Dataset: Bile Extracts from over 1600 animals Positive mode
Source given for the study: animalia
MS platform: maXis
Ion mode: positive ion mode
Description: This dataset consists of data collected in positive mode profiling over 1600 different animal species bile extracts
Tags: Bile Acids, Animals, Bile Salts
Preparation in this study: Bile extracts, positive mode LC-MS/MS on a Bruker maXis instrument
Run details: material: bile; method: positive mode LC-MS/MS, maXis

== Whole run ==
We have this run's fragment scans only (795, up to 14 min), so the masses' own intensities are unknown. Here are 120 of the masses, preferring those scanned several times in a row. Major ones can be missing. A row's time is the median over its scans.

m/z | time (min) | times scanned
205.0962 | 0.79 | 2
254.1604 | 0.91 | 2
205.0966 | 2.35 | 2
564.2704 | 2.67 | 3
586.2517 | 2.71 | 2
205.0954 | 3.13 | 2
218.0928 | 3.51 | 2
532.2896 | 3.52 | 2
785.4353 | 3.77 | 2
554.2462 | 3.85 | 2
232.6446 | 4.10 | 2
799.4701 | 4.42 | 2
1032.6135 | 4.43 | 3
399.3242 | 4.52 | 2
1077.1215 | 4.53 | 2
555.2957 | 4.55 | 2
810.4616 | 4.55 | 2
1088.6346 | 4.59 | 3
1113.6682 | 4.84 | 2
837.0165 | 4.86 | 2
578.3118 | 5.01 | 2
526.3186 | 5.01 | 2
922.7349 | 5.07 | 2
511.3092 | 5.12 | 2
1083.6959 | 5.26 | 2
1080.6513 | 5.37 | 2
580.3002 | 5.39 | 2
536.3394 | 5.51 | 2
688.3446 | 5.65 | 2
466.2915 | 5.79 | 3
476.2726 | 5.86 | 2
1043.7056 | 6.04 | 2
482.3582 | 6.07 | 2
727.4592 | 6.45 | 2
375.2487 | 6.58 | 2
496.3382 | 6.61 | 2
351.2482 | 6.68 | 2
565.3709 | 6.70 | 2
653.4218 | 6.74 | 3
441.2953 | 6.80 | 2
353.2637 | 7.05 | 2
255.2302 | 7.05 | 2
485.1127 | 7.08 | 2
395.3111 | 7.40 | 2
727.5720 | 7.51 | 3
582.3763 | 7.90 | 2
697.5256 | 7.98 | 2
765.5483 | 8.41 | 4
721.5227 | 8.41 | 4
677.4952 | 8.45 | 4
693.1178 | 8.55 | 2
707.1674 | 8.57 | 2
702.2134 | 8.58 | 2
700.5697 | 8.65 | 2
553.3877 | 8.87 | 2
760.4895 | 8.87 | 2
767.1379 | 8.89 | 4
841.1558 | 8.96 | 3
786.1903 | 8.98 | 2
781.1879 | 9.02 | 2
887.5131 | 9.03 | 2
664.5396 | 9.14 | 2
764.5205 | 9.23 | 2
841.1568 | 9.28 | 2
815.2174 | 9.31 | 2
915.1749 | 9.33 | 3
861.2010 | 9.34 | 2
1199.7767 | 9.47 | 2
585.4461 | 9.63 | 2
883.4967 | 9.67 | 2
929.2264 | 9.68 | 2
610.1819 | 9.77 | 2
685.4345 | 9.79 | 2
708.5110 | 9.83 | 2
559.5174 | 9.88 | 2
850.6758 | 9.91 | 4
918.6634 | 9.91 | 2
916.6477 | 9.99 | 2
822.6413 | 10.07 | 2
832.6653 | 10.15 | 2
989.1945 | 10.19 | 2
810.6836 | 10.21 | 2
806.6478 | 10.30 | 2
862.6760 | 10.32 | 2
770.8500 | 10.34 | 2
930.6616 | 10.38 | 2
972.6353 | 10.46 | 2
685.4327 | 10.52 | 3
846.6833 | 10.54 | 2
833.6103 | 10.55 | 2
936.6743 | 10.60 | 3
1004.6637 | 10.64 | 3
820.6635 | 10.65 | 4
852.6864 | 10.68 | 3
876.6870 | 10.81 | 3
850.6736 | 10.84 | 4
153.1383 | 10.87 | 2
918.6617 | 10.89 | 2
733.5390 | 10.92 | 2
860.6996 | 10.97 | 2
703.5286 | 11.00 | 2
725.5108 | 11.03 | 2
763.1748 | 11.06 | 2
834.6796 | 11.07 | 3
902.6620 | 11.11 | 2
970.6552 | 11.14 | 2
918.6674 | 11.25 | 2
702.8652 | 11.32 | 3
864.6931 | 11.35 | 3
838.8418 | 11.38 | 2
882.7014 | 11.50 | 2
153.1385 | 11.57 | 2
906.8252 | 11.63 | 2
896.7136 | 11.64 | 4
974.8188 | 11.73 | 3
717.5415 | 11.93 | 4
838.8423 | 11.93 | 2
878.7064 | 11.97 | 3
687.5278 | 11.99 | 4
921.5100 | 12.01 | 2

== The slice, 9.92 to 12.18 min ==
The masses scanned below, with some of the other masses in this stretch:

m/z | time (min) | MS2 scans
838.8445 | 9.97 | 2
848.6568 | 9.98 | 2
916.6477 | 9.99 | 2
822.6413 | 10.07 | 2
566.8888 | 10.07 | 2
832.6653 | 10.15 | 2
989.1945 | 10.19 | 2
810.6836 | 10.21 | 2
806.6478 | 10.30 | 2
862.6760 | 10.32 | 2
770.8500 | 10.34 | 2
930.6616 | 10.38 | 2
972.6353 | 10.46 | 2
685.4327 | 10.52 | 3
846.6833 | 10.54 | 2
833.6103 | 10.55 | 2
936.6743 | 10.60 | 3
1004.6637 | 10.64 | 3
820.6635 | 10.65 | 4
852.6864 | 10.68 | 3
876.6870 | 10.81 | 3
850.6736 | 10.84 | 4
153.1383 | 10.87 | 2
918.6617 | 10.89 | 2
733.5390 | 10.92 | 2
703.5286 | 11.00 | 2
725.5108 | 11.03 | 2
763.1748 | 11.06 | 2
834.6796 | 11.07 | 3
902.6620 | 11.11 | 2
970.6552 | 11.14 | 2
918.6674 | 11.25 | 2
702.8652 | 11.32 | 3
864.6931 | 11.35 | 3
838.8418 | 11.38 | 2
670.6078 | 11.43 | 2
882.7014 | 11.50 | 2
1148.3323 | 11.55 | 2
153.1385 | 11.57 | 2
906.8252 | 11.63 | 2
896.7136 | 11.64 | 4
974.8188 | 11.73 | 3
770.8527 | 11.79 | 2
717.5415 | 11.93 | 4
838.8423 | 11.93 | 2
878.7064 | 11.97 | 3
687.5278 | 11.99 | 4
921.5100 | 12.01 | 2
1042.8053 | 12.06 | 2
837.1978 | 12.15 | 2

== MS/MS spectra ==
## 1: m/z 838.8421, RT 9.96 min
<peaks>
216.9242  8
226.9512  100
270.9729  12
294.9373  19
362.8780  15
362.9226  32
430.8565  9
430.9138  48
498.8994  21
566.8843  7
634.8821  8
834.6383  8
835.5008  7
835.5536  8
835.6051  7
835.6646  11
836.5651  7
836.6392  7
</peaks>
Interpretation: Reads as salt cluster ion. A better scan would help confirm this.

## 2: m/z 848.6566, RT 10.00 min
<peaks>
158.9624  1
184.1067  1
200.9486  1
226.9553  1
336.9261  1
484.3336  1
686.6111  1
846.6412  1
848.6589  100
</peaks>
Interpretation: Tentative composition C48H91NNaO9+.

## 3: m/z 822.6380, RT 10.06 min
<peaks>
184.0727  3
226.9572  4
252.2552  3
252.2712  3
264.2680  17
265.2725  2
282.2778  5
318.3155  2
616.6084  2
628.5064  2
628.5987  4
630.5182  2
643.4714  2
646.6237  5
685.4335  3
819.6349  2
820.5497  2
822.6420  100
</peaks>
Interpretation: A weak lead: HexCer 40:1;O3, C46H89NO9, [M+Na]+. A better scan would help confirm this.
Annotated peaks: m/z 822.6420 C46H89NNaO9+ (precursor); m/z 628.5064 C34H71NNaO7+; m/z 318.3155 C22H40N+; m/z 282.2778 C18H36NO+; m/z 264.2680 C18H34N+

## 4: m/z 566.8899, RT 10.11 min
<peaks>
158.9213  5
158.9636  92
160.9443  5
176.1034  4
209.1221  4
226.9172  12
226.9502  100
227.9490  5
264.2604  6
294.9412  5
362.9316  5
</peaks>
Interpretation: Reads as salt cluster ion.

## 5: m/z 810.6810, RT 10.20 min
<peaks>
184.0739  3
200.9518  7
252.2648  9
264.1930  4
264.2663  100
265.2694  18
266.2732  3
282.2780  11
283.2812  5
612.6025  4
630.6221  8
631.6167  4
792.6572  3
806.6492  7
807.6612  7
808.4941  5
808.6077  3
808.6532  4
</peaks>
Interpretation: Level 3: HexCer 18:1;O2/24:1 | C48H91NO8 | [M+H]+.
Annotated peaks: m/z 631.6167 C46H79+; m/z 282.2780 C18H36NO+; m/z 264.2663 C18H34N+

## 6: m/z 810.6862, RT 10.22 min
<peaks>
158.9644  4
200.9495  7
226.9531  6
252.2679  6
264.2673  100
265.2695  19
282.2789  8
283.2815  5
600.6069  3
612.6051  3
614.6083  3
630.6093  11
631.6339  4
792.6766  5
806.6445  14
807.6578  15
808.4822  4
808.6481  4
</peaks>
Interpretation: Likely formula C48H91NO8 ([M+H]+, ion C48H92NO8+).
Annotated peaks: m/z 630.6093 C46H78+•; m/z 282.2789 C18H36NO+; m/z 264.2673 C18H34N+; m/z 252.2679 C17H34N+

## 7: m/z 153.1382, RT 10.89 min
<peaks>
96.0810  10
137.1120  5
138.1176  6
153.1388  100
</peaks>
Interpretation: The ion is C9H17N2+.

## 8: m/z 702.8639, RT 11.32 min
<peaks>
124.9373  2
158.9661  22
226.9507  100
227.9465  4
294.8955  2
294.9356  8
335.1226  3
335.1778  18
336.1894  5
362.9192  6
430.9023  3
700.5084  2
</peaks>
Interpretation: Reads as salt cluster ion.

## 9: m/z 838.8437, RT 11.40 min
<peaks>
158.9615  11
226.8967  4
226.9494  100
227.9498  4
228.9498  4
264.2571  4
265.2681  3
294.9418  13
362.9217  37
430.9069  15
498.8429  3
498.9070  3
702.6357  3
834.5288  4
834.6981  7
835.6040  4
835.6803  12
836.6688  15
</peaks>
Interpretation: Reads as salt cluster ion.

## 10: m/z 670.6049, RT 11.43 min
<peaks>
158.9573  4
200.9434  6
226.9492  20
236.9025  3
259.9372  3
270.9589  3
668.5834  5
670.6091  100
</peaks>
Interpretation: Tentative composition C42H81NNaO3+. This ion alone may not settle the call.

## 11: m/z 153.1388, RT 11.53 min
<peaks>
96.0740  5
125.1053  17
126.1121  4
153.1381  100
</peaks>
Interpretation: Tentative composition C9H17N2+. A better scan would help confirm this.

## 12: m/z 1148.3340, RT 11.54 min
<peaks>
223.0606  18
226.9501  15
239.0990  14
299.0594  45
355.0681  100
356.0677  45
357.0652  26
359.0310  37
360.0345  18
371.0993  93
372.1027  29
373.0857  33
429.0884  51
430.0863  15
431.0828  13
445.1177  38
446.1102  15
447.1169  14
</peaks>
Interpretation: Reads as siloxane background ion.

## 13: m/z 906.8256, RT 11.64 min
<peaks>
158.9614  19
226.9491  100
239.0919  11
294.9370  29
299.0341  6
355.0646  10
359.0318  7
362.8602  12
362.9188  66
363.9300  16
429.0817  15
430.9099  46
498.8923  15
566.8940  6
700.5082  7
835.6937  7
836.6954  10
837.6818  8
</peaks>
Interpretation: Reads as salt cluster ion.

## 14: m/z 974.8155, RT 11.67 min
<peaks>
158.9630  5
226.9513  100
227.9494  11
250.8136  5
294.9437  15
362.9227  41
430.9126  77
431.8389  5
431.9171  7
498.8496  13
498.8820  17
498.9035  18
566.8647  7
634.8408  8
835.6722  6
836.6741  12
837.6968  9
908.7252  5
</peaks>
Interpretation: Tentative composition C63H108NO6+. A better scan would help confirm this. Some main peaks are unassigned, so the spectrum may be mixed.

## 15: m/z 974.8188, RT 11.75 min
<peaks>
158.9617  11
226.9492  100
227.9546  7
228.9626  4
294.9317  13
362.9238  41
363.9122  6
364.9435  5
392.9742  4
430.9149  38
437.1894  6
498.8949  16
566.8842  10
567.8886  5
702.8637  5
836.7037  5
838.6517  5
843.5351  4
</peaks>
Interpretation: Reads as salt cluster ion.

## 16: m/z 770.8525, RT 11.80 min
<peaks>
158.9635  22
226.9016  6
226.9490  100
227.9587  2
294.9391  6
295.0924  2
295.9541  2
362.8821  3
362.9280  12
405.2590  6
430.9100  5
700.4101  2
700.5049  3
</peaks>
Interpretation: Reads as salt cluster ion.

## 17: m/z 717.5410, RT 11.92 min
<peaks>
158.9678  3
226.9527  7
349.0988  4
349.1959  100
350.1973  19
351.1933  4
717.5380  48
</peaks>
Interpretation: Likely formula C45H74O5 ([M+Na]+, ion C45H74NaO5+).
Possible structures for C45H74O5 [M+Na]+ (probability): CCCCCC(O)C=CC1C(O)CC(O)C1CC=CCC(=O)OC1CCC2(C)C(=CCC3C2CCC2(C)C(C(C)CCCC(C)C)CCC32)C1, p=45%; none of these, p=55%

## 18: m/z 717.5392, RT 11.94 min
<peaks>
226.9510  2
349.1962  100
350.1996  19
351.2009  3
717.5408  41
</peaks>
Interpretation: Likely formula C45H74O5 ([M+Na]+, ion C45H74NaO5+). Class: Steroids and steroid derivatives.
Possible structures for C45H74O5 [M+Na]+ (probability): CCCCCC(O)C=CC1C(O)CC(O)C1CC=CCC(=O)OC1CCC2(C)C(=CCC3C2CCC2(C)C(C(C)CCCC(C)C)CCC32)C1, p=45%; none of these, p=55%

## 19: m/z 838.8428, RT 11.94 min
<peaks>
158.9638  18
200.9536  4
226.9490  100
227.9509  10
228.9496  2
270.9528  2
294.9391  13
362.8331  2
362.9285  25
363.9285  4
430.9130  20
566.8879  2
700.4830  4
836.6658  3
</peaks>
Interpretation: Reads as salt cluster ion.

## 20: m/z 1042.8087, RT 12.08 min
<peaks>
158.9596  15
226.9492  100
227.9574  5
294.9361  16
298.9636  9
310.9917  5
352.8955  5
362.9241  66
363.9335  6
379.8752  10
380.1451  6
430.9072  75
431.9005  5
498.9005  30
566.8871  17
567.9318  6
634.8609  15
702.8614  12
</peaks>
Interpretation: Reads as salt cluster ion (C15H11O26F6Na14+).

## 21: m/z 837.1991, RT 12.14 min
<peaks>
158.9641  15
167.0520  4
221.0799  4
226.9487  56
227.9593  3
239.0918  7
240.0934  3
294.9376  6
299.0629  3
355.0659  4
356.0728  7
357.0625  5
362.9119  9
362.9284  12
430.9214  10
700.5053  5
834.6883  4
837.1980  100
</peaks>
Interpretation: Reads as siloxane background ion. A better scan would help confirm this.

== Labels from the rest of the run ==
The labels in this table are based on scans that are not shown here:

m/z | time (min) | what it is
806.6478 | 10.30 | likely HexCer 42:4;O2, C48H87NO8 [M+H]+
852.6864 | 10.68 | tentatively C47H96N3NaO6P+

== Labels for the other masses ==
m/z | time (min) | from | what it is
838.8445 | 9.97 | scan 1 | probably a salt cluster ion
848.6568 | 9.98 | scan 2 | tentatively C48H91NNaO9+
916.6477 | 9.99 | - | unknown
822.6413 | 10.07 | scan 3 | tentatively HexCer 40:1;O3, C46H89NO9 [M+Na]+
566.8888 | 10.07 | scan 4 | probably a salt cluster ion
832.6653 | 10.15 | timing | probably [M+Na]+ of the molecule that gives 810.6836 (HexCer 18:1;O2/24:1)
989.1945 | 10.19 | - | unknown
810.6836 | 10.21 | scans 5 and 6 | HexCer 18:1;O2/24:1, C48H91NO8 [M+H]+
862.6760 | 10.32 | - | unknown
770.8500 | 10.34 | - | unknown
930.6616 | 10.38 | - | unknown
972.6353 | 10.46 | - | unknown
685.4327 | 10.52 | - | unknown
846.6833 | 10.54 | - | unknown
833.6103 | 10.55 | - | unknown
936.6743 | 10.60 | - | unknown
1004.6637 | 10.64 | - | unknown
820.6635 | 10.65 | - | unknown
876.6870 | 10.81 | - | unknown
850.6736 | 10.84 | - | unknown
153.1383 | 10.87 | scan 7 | probably C9H17N2+
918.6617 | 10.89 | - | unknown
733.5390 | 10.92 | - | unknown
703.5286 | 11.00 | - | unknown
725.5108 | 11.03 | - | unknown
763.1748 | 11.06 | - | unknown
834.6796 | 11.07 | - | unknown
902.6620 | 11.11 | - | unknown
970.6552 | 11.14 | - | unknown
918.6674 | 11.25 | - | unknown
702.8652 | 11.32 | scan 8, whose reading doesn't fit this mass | unknown
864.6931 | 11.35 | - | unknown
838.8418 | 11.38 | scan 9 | probably a salt cluster ion
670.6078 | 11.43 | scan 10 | tentatively C42H81NNaO3+
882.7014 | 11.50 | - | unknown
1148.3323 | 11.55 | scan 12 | probably a siloxane background ion
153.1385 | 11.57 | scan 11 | tentatively C9H17N2+
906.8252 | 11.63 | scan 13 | probably a salt cluster ion
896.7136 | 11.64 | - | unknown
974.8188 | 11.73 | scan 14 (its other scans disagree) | tentatively C63H108NO6+ (the spectrum may be mixed)
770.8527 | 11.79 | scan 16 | probably a salt cluster ion
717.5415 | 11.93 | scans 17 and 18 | probably C45H74O5 [M+Na]+
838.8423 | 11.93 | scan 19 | probably a salt cluster ion
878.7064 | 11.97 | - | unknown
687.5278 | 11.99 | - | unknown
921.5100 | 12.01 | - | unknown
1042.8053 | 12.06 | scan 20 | probably a salt cluster ion
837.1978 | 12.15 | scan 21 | probably a siloxane background ion

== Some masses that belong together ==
- At 10.21 min, 2 masses probably come from one molecule, HexCer 18:1;O2/24:1 (C48H91NO8): 810.6836 [M+H]+ and 832.6653 [M+Na]+.